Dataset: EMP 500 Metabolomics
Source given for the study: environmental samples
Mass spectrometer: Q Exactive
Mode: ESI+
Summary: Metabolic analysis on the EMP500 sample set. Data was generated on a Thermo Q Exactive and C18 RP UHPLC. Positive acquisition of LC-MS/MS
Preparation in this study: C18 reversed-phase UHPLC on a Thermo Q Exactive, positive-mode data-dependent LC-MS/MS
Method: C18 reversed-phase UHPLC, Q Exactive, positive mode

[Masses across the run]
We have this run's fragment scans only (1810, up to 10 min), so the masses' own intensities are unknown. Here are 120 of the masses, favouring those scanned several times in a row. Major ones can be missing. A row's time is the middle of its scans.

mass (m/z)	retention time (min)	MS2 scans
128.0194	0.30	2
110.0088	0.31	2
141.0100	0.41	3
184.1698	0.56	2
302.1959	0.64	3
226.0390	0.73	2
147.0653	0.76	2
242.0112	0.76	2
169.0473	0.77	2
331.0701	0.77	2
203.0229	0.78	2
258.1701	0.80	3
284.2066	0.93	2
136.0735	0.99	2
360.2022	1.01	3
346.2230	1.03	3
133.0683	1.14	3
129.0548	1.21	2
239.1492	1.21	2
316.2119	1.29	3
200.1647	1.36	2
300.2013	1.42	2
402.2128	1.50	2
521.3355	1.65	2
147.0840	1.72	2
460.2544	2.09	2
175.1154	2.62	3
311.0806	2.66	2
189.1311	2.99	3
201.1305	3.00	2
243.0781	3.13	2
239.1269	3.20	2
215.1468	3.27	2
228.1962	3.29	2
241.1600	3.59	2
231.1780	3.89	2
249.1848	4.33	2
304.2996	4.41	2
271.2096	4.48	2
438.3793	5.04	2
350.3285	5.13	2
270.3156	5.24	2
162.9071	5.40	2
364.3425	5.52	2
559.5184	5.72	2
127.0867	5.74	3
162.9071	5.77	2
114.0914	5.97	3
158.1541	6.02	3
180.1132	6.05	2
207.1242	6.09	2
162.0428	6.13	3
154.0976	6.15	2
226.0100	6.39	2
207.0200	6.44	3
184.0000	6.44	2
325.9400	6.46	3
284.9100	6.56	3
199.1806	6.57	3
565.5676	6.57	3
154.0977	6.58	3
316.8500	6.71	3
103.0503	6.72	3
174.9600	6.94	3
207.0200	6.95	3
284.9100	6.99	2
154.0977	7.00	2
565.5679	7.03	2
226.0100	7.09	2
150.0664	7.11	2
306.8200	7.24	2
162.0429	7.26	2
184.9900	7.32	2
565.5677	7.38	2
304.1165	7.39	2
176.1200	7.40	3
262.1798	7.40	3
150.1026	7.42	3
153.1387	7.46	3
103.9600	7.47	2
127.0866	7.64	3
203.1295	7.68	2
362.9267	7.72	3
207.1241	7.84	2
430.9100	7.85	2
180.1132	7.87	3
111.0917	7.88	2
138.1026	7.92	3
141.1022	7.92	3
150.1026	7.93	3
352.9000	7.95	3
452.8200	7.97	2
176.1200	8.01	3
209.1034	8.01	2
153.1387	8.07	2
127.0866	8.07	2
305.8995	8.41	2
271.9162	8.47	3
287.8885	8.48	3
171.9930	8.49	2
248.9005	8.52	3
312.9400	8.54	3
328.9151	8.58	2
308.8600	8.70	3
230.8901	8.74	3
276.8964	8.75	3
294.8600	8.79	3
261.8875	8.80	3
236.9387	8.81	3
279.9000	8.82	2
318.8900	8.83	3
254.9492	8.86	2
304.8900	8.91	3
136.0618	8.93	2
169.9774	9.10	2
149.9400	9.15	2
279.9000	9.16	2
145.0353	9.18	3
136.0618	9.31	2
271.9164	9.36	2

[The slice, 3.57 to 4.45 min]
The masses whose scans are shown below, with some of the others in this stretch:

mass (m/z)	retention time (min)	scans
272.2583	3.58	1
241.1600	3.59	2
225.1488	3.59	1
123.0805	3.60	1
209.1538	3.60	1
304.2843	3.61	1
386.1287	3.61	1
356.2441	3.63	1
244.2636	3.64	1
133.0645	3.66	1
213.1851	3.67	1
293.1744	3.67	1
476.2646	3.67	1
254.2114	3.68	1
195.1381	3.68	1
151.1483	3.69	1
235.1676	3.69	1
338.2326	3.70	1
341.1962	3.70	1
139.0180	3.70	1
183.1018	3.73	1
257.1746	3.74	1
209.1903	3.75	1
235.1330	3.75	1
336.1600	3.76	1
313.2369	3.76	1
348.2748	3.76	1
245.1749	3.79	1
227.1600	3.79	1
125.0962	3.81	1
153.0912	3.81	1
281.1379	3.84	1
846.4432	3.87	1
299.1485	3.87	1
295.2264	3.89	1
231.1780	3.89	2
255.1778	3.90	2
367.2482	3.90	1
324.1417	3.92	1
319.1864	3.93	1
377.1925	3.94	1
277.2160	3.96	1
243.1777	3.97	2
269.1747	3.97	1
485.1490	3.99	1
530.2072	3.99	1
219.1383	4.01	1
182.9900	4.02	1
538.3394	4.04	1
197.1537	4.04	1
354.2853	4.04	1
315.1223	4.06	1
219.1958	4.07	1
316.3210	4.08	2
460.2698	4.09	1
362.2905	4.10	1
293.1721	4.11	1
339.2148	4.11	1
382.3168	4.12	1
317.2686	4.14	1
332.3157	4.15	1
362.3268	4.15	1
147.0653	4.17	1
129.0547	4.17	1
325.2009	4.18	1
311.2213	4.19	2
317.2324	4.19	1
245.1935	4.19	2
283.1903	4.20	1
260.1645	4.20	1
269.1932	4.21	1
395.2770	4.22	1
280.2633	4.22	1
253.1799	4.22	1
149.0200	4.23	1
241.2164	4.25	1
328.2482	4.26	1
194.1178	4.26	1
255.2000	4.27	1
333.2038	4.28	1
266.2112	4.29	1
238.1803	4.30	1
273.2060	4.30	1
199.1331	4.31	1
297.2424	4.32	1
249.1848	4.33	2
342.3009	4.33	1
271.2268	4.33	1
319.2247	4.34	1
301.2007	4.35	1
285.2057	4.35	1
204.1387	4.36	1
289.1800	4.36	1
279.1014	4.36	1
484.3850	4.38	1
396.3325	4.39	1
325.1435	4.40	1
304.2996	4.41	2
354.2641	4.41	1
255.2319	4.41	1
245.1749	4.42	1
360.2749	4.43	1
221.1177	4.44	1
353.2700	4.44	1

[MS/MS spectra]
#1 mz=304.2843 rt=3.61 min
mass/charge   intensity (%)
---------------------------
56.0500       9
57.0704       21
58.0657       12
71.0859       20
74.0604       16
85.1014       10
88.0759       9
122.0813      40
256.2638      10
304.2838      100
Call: C17H38NO3+; most likely C17H37NO3 as [M+H]+. No structure assigned. (p = 0.83). Class: Organonitrogen compounds.
Ranked candidates for C17H37NO3 [M+H]+: N,N-bis(2-hydroxyethyl)tridecan-1-amine oxide, CCCCCCCCCCCCC[N+]([O-])(CCO)CCO: 0.49 | other: 0.51
Fragment ions: 56.0500 = C3H6N+ | 57.0704 = C4H9+ | 58.0657 = C3H8N+ | 71.0859 = C5H11+ | 74.0604 = C3H8NO+ | 85.1014 = C6H13+ | 88.0759 = C4H10NO+ | 122.0813 = C4H12NO3+ | 256.2638 = C16H34NO+ | 304.2838 = C17H38NO3+ (precursor)

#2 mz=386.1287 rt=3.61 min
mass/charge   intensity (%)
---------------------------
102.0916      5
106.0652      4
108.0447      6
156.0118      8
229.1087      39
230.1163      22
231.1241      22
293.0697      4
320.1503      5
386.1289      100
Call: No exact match. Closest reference: Sulfapyrazole, Cc1cc(NS(=O)(=O)c2ccc(N)cc2)n(-c2ccccc2)n1 ([M+H]+ 329.1067), shifted by +57.0215 (+C2H3NO). Likely C18H19N5O3S, observed as [M+H]+. The link is tentative.
Fragment ions: 106.0652 = C7H8N+ | 108.0447 = C6H6NO+ | 156.0118 = C6H6NO2S+ | 229.1087 = C12H13N4O+ | 230.1163 = C12H14N4O+• | 231.1241 = C12H15N4O+ | 293.0697 = C12H13N4O3S+ | 386.1289 = C18H20N5O3S+ (precursor)

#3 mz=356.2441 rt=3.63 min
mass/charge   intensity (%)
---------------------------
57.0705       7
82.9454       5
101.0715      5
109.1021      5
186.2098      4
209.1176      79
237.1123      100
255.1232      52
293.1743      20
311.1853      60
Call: C19H34NO5+; most likely C19H30O5 as [M+NH4]+. No structure assigned. (p = 0.87).
Fragment ions: 57.0705 = C4H9+ | 109.1021 = C8H13+ | 209.1176 = C12H17O3+ | 255.1232 = C13H19O5+ | 293.1743 = C17H25O4+ | 311.1853 = C17H27O5+

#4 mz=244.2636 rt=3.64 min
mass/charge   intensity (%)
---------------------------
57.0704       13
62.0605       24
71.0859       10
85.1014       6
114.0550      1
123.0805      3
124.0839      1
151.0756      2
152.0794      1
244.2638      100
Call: C15H34NO+; most likely C15H33NO as [M+H]+. No structure assigned. (p = 0.97).
Ranked candidates for C15H33NO [M+H]+: 2-(tridecan-2-ylamino)ethanol, CCCCCCCCCCCC(C)NCCO: 0.15 | other: 0.85
Fragment ions: 57.0704 = C4H9+ | 62.0605 = C2H8NO+ | 71.0859 = C5H11+ | 85.1014 = C6H13+ | 244.2638 = C15H34NO+ (precursor)

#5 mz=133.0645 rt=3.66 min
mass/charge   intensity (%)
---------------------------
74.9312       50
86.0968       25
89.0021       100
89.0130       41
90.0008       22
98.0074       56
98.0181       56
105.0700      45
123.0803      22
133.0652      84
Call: Precursor loses CO to 105.0700. Fragments with one fitting formula: 105.0700 C8H9+, 86.0968 C5H12N+.

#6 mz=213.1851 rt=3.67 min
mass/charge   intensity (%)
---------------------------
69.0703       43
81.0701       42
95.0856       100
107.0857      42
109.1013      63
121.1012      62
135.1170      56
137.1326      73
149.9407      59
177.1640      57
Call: C13H25O2+; most likely C13H24O2 as [M+H]+. No structure assigned. (p = 0.87).
Fragment ions: 69.0703 = C5H9+ | 81.0701 = C6H9+ | 95.0856 = C7H11+ | 107.0857 = C8H11+ | 109.1013 = C8H13+ | 135.1170 = C10H15+ | 137.1326 = C10H17+ | 177.1640 = C13H21+

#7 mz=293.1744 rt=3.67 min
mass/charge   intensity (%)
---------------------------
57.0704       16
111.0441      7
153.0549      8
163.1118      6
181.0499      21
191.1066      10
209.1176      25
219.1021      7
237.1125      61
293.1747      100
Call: Composition C17H25O4+; not identified further. (p = 1.00).
Fragment ions: 57.0704 = C4H9+ | 111.0441 = C6H7O2+ | 153.0549 = C8H9O3+ | 163.1118 = C11H15O+ | 181.0499 = C9H9O4+ | 191.1066 = C12H15O2+ | 209.1176 = C12H17O3+ | 219.1021 = C13H15O3+ | 237.1125 = C13H17O4+ | 293.1747 = C17H25O4+ (precursor)

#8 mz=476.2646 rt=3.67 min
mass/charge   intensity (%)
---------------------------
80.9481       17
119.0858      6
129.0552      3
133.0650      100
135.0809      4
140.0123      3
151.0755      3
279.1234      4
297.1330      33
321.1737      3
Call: Tentative composition C26H38NO7+. (p = 0.52).
Fragment ions: 119.0858 = C9H11+ | 133.0650 = C9H9O+ | 297.1330 = C15H21O6+

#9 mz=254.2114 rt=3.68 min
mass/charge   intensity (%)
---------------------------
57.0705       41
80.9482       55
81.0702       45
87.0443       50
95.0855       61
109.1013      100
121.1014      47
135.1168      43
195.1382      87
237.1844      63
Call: Composition C15H28NO2+; not identified further. (p = 1.00).
Fragment ions: 57.0705 = C4H9+ | 81.0702 = C6H9+ | 87.0443 = C4H7O2+ | 95.0855 = C7H11+ | 109.1013 = C8H13+ | 121.1014 = C9H13+ | 135.1168 = C10H15+ | 195.1382 = C12H19O2+ | 237.1844 = C15H25O2+

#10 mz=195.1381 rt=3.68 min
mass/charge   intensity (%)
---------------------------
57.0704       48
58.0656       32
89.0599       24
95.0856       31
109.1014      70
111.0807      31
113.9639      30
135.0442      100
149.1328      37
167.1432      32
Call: Composition C12H19O2+; not identified further. (p = 1.00).
Fragment ions: 57.0704 = C4H9+ | 95.0856 = C7H11+ | 109.1014 = C8H13+ | 111.0807 = C7H11O+ | 149.1328 = C11H17+ | 167.1432 = C11H19O+

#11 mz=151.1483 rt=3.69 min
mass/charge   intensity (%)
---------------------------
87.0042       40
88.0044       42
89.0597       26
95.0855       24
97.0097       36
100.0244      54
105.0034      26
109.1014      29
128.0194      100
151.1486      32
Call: Composition C11H19+; not identified further. This scan alone may not settle the call. Much of the strong signal is not assigned to this ion.

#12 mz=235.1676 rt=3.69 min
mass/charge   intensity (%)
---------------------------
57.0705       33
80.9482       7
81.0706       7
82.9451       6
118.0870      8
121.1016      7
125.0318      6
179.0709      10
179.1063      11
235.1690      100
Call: Appears at about the same time as scan 6, and the two masses fit one molecule, C13H24O2, as [M+H]+ there and [M+Na]+ here. Without that clue: Precursor loses C4H8 to 179.1063. Fragments with one fitting formula: 118.0870 C5H12NO2+, 81.0706 C6H9+, 57.0705 C4H9+.

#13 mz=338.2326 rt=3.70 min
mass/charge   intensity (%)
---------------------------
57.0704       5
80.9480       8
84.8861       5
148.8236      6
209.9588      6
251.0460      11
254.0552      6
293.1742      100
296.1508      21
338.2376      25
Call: Tentative composition C19H32NO4+. This scan alone may not settle the call. (p = 0.78).
Fragment ions: 57.0704 = C4H9+ | 293.1742 = C17H25O4+

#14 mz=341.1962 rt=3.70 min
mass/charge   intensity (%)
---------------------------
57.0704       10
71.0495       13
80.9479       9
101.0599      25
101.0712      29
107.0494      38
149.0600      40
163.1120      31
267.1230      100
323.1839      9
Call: C18H29O6+; most likely C18H28O6 as [M+H]+. No structure assigned. (p = 0.96). Class: Benzene and substituted derivatives.
Ranked candidates for C18H28O6 [M+H]+: CC(C)(C)c1cc(CCC(=O)OCC(CO)(CO)CO)ccc1O (in silico): 0.21 | other: 0.79
Fragment ions: 57.0704 = C4H9+ | 71.0495 = C4H7O+ | 101.0599 = C5H9O2+ | 107.0494 = C7H7O+ | 149.0600 = C9H9O2+ | 163.1120 = C11H15O+ | 267.1230 = C14H19O5+

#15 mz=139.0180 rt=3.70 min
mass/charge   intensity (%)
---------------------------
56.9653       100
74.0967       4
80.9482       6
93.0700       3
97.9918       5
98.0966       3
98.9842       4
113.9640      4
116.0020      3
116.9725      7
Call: Reads as inorganic or metal-containing ion. (p = 0.80)

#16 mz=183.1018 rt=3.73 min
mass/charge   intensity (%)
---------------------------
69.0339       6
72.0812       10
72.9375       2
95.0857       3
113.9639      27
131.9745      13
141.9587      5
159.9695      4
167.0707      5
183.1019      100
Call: Reads as inorganic or metal-containing ion. (p = 0.80)

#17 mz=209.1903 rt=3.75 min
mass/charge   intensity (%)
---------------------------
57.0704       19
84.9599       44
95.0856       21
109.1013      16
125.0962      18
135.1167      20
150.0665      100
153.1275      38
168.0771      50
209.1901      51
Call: Composition C14H25O+; not identified further.

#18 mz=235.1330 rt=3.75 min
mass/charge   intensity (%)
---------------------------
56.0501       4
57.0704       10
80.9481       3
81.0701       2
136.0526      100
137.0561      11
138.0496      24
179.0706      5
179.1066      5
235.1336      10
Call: Tentative composition C14H19O3+. (p = 0.89).
Ranked candidates for C14H18O3 [M+H]+: 5-butoxy-4-methoxy-2,3-dihydroinden-1-one, CCCCOc1ccc2c(c1OC)CCC2=O: 0.24 | 1-(4-acetylphenoxy)-3,3-dimethylbutan-2-one, CC(=O)c1ccc(OCC(=O)C(C)(C)C)cc1: 0.09 | other: 0.67
Fragment ions: 57.0704 = C4H9+ | 136.0526 = C8H8O2+• | 179.0706 = C10H11O3+ | 179.1066 = C11H15O2+ | 235.1336 = C14H19O3+ (precursor)

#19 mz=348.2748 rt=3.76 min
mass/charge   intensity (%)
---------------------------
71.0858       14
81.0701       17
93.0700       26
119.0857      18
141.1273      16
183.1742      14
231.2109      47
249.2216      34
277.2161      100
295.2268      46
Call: A weak lead: FA 18:1;O3, C18H34O5, [M+NH4]+. (p = 0.50).
Fragment ions: 71.0858 = C5H11+ | 81.0701 = C6H9+ | 93.0700 = C7H9+ | 119.0857 = C9H11+ | 141.1273 = C9H17O+ | 183.1742 = C12H23O+ | 231.2109 = C17H27+ | 249.2216 = C17H29O+ | 277.2161 = C18H29O2+ | 295.2268 = C18H31O3+

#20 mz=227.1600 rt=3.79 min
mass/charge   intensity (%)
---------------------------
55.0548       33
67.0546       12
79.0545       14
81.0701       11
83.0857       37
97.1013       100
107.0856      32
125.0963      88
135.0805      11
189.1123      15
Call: Fragments with one fitting formula: 67.0546 C5H7+, 55.0548 C4H7+.

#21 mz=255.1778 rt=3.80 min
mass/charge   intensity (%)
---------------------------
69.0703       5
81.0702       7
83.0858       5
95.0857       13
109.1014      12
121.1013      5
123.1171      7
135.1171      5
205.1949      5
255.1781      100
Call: Tentative composition C15H27OS+. (p = 0.76).
Fragment ions: 69.0703 = C5H9+ | 81.0702 = C6H9+ | 83.0858 = C6H11+ | 95.0857 = C7H11+ | 109.1014 = C8H13+ | 121.1013 = C9H13+ | 123.1171 = C9H15+ | 135.1171 = C10H15+ | 205.1949 = C15H25+ | 255.1781 = C15H27OS+ (precursor)

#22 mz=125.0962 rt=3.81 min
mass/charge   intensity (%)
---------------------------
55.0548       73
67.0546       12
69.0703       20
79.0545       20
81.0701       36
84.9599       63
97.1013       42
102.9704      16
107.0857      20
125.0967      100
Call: C8H13O+; most likely C8H12O as [M+H]+. No structure assigned. (p = 0.78).
Fragment ions: 55.0548 = C4H7+ | 67.0546 = C5H7+ | 69.0703 = C5H9+ | 79.0545 = C6H7+ | 81.0701 = C6H9+ | 97.1013 = C7H13+ | 107.0857 = C8H11+ | 125.0967 = C8H13O+ (precursor)

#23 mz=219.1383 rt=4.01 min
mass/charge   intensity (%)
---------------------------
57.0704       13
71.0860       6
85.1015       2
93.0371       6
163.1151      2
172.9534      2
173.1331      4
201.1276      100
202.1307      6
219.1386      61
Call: [M+H]+ of C14H18O2; a weak lead is Pterosin B, Cc1cc2c(c(C)c1CCO)C(=O)C(C)C2 or something close to it. (p = 0.59).
Ranked candidates for C14H18O2 [M+H]+: Pterosin B, Cc1cc2c(c(C)c1CCO)C(=O)C(C)C2: 0.21 | other: 0.79
Fragment ions: 57.0704 = C4H9+ | 71.0860 = C5H11+ | 201.1276 = C14H17O+ | 219.1386 = C14H19O2+ (precursor)

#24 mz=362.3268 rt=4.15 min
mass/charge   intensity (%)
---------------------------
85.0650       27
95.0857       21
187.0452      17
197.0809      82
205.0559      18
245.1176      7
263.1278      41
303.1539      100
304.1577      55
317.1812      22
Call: Tentative composition C20H44NO4+. This ion alone may not settle the call. Much of the strong signal is not assigned to this ion.

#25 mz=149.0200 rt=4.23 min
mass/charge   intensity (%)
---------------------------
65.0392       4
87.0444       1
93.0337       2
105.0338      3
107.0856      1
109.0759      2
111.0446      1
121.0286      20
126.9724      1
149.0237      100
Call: Fragments with one fitting formula: 93.0337 C6H5O+, 65.0392 C5H5+.

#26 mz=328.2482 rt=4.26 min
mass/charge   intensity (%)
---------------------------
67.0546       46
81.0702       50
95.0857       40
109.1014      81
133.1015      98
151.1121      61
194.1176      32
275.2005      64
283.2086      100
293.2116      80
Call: C18H34NO4+; most likely C18H30O4 as [M+NH4]+. No structure assigned. (p = 0.96).
Fragment ions: 67.0546 = C5H7+ | 81.0702 = C6H9+ | 95.0857 = C7H11+ | 109.1014 = C8H13+ | 133.1015 = C10H13+ | 151.1121 = C10H15O+ | 275.2005 = C18H27O2+ | 293.2116 = C18H29O3+

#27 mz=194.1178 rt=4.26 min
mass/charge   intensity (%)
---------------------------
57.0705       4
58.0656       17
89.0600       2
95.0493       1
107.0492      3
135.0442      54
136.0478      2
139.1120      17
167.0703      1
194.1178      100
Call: C11H16NO2+; most likely C11H16NO2 as [M]+. No structure assigned. (p = 0.85).
Ranked candidates for C11H16NO2 [M]+: (4-carboxyphenyl)methyl-trimethylazanium, C[N+](C)(C)Cc1ccc(C(=O)O)cc1: 0.57 | (3-carboxyphenyl)methyl-trimethylazanium, C[N+](C)(C)Cc1cccc(C(=O)O)c1: 0.06 | other: 0.37
Fragment ions: 57.0705 = C4H9+ | 58.0656 = C3H8N+ | 107.0492 = C7H7O+ | 135.0442 = C8H7O2+ | 139.1120 = C9H15O+ | 194.1178 = C11H16NO2+ (precursor)

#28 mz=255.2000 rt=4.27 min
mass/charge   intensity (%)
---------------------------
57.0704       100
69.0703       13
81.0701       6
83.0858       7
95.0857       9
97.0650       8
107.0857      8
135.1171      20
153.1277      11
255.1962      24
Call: Not annotated.

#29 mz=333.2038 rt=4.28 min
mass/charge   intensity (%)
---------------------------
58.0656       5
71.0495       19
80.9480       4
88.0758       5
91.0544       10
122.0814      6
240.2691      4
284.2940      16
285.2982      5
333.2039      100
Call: Appears at about the same time as scan 26, and the two masses fit one molecule, C18H30O4, as [M+NH4]+ there and [M+Na]+ here. So this ion is probably C18H30NaO4+.

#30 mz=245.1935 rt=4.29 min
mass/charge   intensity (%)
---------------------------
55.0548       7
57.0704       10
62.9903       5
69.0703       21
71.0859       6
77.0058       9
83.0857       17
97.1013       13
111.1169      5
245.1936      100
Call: C14H29OS+; most likely C14H28OS as [M+H]+. No structure assigned. (p = 0.80).
Fragment ions: 55.0548 = C4H7+ | 57.0704 = C4H9+ | 62.9903 = CH3OS+ | 69.0703 = C5H9+ | 71.0859 = C5H11+ | 77.0058 = C2H5OS+ | 83.0857 = C6H11+ | 97.1013 = C7H13+ | 111.1169 = C8H15+ | 245.1936 = C14H29OS+ (precursor)

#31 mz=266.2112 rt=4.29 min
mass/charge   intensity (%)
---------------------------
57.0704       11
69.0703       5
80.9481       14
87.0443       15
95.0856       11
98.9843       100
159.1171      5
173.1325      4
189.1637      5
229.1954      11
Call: Fragments with one fitting formula: 95.0856 C7H11+, 87.0443 C4H7O2+, 57.0704 C4H9+.

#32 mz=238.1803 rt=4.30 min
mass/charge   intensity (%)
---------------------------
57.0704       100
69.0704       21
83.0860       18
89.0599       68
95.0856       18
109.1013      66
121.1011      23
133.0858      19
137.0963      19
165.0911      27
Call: C14H24NO2+; most likely C14H20O2 as [M+NH4]+. No structure assigned. (p = 0.75).
Fragment ions: 57.0704 = C4H9+ | 69.0704 = C5H9+ | 83.0860 = C6H11+ | 95.0856 = C7H11+ | 109.1013 = C8H13+ | 121.1011 = C9H13+ | 137.0963 = C9H13O+ | 165.0911 = C10H13O2+

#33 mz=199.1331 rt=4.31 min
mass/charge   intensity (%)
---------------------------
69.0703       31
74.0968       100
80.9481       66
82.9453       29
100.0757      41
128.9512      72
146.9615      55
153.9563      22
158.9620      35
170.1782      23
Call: Tentative composition C11H19O3+. This ion alone may not settle the call. Much of the strong signal is not assigned to this ion.

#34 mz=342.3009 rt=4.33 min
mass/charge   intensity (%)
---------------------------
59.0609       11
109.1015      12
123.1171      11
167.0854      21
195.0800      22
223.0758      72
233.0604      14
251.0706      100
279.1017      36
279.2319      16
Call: Tentative composition C20H40NO3+. Much of the strong signal is not assigned to this ion.

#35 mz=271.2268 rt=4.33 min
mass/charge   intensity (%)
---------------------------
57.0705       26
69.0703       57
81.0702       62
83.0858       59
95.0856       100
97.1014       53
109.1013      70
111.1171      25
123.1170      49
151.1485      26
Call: C16H31O3+; most likely C16H30O3 as [M+H]+. No structure assigned. (p = 0.81).
Fragment ions: 57.0705 = C4H9+ | 69.0703 = C5H9+ | 81.0702 = C6H9+ | 83.0858 = C6H11+ | 95.0856 = C7H11+ | 97.1014 = C7H13+ | 109.1013 = C8H13+ | 111.1171 = C8H15+ | 123.1170 = C9H15+ | 151.1485 = C11H19+

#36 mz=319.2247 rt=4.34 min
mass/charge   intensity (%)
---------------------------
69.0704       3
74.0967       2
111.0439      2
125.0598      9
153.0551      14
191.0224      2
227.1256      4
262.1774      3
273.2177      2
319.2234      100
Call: Composition C18H32NaO3+; not identified further. This ion alone may not settle the call.

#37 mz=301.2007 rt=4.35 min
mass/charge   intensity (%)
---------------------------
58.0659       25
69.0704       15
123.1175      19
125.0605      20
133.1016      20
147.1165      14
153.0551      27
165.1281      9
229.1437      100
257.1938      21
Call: Tentative composition C16H29O5+. This ion alone may not settle the call. (p = 0.77).
Fragment ions: 69.0704 = C5H9+ | 123.1175 = C9H15+ | 125.0605 = C7H9O2+ | 133.1016 = C10H13+ | 147.1165 = C11H15+ | 153.0551 = C8H9O3+ | 165.1281 = C11H17O+ | 229.1437 = C12H21O4+

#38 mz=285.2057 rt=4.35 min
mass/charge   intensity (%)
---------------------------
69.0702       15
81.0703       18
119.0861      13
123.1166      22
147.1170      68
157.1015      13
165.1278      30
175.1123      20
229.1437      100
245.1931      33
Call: Tentative composition C16H29O4+. (p = 0.81).
Fragment ions: 69.0702 = C5H9+ | 81.0703 = C6H9+ | 119.0861 = C9H11+ | 123.1166 = C9H15+ | 147.1170 = C11H15+ | 165.1278 = C11H17O+ | 229.1437 = C12H21O4+

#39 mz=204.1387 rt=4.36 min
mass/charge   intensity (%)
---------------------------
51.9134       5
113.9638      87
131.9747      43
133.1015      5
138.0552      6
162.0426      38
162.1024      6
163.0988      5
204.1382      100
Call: Composition C13H18NO+; not identified further. This scan alone may not settle the call. Much of the strong signal is not assigned to this ion.

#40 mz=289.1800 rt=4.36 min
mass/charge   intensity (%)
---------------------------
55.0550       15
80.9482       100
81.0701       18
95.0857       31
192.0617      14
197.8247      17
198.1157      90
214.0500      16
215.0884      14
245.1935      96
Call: Precursor loses C3H9NO2 to 198.1157. Fragments with one fitting formula: 95.0857 C7H11+, 81.0701 C6H9+, 55.0550 C4H7+.

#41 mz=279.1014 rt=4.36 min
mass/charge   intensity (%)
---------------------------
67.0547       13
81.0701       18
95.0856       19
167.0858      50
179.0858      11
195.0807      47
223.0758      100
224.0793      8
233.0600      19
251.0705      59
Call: C18H15O3+; most likely C18H14O3 as [M+H]+. No structure assigned. (p = 0.82).
Ranked candidates: 2-ethoxy-3-phenylnaphthalene-1,4-dione, CCOC1=C(c2ccccc2)C(=O)c2ccccc2C1=O as [M+H]+: 0.49 | 2-ethoxy-6-phenylnaphthalene-1,4-dione, CCOC1=CC(=O)c2cc(-c3ccccc3)ccc2C1=O as [M+H]+: 0.07 | ethyl 2-[3-(2-hydroxyphenyl)prop-2-enoyl]benzoate, CCOC(=O)c1ccccc1C(=O)C=Cc1ccccc1O as [M+H-H2O]+: 0.04 | CCOC1=C(c2ccccc2)C(=O)C(=O)c2ccccc21 as [M+H]+ (in silico): 0.03 | other: 0.37
Fragment ions: 67.0547 = C5H7+ | 81.0701 = C6H9+ | 167.0858 = C13H11+ | 179.0858 = C14H11+ | 195.0807 = C14H11O+ | 223.0758 = C15H11O2+ | 233.0600 = C16H9O2+ | 251.0705 = C16H11O3+

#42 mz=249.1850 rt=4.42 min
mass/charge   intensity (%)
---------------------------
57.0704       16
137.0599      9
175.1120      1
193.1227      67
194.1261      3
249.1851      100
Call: Likely 3',5'-Bis(tert-butyl)-4'-hydroxyacetophenone, CC(=O)c1cc(C(C)(C)C)c(O)c(C(C)(C)C)c1 (C16H24O2, [M+H]+). (p = 0.76).
Ranked candidates for C16H24O2 [M+H]+: 3',5'-Bis(tert-butyl)-4'-hydroxyacetophenone, CC(=O)c1cc(C(C)(C)C)c(O)c(C(C)(C)C)c1: 0.76 | 1-(3,5-ditert-butyl-2-hydroxyphenyl)ethanone, CC(=O)c1cc(C(C)(C)C)cc(C(C)(C)C)c1O: 0.03 | 7-tert-butyl-2,2,8-trimethyl-3,4-dihydrochromen-6-ol, Cc1c2c(cc(O)c1C(C)(C)C)CCC(C)(C)O2: 0.03 | other: 0.18
Fragment ions: 57.0704 = C4H9+ | 137.0599 = C8H9O2+ | 193.1227 = C12H17O2+ | 249.1851 = C16H25O2+ (precursor)

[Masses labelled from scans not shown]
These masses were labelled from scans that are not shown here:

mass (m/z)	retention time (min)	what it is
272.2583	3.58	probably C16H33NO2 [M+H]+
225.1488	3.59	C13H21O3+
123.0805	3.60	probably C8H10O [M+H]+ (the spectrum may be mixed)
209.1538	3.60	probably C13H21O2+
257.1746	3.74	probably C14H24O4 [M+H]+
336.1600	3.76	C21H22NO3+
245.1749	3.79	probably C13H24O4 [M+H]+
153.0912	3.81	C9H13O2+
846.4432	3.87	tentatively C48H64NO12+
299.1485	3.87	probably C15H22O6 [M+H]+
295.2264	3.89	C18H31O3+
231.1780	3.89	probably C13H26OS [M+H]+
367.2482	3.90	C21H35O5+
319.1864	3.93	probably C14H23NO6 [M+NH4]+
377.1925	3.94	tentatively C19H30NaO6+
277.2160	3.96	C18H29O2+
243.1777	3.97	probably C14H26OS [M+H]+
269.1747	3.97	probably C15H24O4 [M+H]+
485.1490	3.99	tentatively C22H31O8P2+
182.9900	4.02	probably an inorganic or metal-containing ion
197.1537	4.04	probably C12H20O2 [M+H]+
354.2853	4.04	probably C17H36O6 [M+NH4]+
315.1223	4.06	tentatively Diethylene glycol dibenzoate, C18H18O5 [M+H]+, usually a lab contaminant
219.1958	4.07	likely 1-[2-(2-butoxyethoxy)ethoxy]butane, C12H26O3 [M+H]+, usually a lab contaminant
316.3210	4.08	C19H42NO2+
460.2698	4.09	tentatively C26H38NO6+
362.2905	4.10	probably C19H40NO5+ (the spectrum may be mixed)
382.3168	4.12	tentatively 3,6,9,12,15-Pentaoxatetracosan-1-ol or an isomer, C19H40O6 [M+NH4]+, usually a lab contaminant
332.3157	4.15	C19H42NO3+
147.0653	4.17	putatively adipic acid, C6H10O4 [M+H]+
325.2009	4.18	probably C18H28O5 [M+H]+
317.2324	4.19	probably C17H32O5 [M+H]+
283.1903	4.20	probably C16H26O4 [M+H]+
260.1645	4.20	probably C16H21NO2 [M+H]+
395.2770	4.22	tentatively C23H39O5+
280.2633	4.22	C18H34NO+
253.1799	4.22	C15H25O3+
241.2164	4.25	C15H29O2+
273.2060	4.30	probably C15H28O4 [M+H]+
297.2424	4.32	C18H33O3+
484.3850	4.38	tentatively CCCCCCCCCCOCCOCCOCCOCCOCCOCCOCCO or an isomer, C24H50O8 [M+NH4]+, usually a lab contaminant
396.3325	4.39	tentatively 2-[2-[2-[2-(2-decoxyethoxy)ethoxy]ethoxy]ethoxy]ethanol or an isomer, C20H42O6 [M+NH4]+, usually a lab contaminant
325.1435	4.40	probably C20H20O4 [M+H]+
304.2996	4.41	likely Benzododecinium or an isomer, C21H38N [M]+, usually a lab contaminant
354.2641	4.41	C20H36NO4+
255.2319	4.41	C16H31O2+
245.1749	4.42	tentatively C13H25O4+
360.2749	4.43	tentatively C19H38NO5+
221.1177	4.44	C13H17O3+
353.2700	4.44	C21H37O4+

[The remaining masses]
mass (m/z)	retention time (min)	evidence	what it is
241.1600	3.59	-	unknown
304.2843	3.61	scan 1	probably C17H37NO3 [M+H]+
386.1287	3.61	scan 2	probably C18H19N5O3S [M+H]+
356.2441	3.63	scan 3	probably C19H30O5 [M+NH4]+
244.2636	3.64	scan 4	probably C15H33NO [M+H]+
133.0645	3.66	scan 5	unknown
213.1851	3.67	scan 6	probably C13H24O2 [M+H]+
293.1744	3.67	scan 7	C17H25O4+
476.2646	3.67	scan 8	tentatively C26H38NO7+
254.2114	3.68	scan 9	C15H28NO2+
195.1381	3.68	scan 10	C12H19O2+
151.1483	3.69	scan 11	probably C11H19+ (the spectrum may be mixed)
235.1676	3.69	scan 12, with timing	probably [M+Na]+ of the molecule that gives 213.1851 (C13H24O2)
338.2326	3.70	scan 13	tentatively C19H32NO4+
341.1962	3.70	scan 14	probably C18H28O6 [M+H]+
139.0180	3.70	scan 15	probably an inorganic or metal-containing ion
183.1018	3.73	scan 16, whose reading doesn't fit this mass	unknown
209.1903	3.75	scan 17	probably C14H25O+
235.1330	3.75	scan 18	tentatively C14H19O3+
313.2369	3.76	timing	probably [M+H-H2O]+ of the molecule that gives 348.2748 (tentatively FA 18:1;O3)
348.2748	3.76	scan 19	tentatively FA 18:1;O3, C18H34O5 [M+NH4]+
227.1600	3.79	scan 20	unknown
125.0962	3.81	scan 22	probably C8H12O [M+H]+
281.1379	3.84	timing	probably [M+H-H2O]+ of the molecule that gives 299.1485 (C15H22O6)
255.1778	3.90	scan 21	tentatively C15H27OS+
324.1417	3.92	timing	probably [M+Na]+ of the molecule that gives 319.1864 (C14H23NO6)
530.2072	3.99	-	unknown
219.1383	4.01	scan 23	tentatively Pterosin B or an isomer, C14H18O2 [M+H]+
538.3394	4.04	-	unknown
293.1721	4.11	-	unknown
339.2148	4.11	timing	probably [M+Na]+ of the molecule that gives 317.2324 (C17H32O5)
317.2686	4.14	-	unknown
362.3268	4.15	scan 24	tentatively C20H44NO4+ (the spectrum may be mixed)
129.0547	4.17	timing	probably [M+H-H2O]+ of the molecule that gives 147.0653 (putatively adipic acid)
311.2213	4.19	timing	probably [M+H]+ of the molecule that gives 328.2482 (C18H30O4)
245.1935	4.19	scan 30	probably C14H28OS [M+H]+
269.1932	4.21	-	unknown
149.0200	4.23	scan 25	unknown
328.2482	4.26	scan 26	probably C18H30O4 [M+NH4]+
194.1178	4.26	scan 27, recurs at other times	probably C11H16NO2 [M]+ (perhaps background, or a peak's tail)
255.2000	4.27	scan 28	unknown
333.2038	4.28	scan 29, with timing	probably [M+Na]+ of the molecule that gives 328.2482 (C18H30O4)
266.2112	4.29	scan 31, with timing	probably [M+NH4]+ of the molecule that gives 249.1848 (likely 3',5'-Bis(tert-butyl)-4'-hydroxyacetophenone), usually a lab contaminant
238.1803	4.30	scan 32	probably C14H20O2 [M+NH4]+
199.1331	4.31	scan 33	tentatively C11H19O3+ (the spectrum may be mixed)
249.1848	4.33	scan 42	likely 3',5'-Bis(tert-butyl)-4'-hydroxyacetophenone, C16H24O2 [M+H]+, usually a lab contaminant
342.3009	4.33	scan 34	tentatively C20H40NO3+ (the spectrum may be mixed)
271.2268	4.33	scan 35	probably C16H30O3 [M+H]+
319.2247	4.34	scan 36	probably C18H32NaO3+
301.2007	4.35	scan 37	tentatively C16H29O5+
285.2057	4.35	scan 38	tentatively C16H29O4+
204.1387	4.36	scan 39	probably C13H18NO+ (the spectrum may be mixed)
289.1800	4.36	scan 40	unknown
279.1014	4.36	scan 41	probably C18H14O3 [M+H]+

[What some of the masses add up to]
- At 3.67 min, 2 masses probably come from one molecule, C13H24O2: 213.1851 [M+H]+ and 235.1676 [M+Na]+.
- At 3.76 min, 2 masses probably come from one molecule, tentatively FA 18:1;O3 (C18H34O5): 348.2748 [M+NH4]+ and 313.2369 [M+H-H2O]+.
- At 3.87 min, 2 masses probably come from one molecule, C15H22O6: 299.1485 [M+H]+ and 281.1379 [M+H-H2O]+.
- At 3.93 min, 2 masses probably come from one molecule, C14H23NO6: 319.1864 [M+NH4]+ and 324.1417 [M+Na]+.
- At 4.17 min, 2 masses probably come from one molecule, putatively adipic acid (C6H10O4): 147.0653 [M+H]+ and 129.0547 [M+H-H2O]+.
- At 4.19 min, 2 masses probably come from one molecule, C17H32O5: 317.2324 [M+H]+ and 339.2148 [M+Na]+.
- At 4.26 min, 3 masses probably come from one molecule, C18H30O4: 328.2482 [M+NH4]+, 311.2213 [M+H]+ and 333.2038 [M+Na]+.
- At 4.33 min, 2 masses probably come from one molecule, likely 3',5'-Bis(tert-butyl)-4'-hydroxyacetophenone (C16H24O2), usually a lab contaminant: 249.1848 [M+H]+ and 266.2112 [M+NH4]+.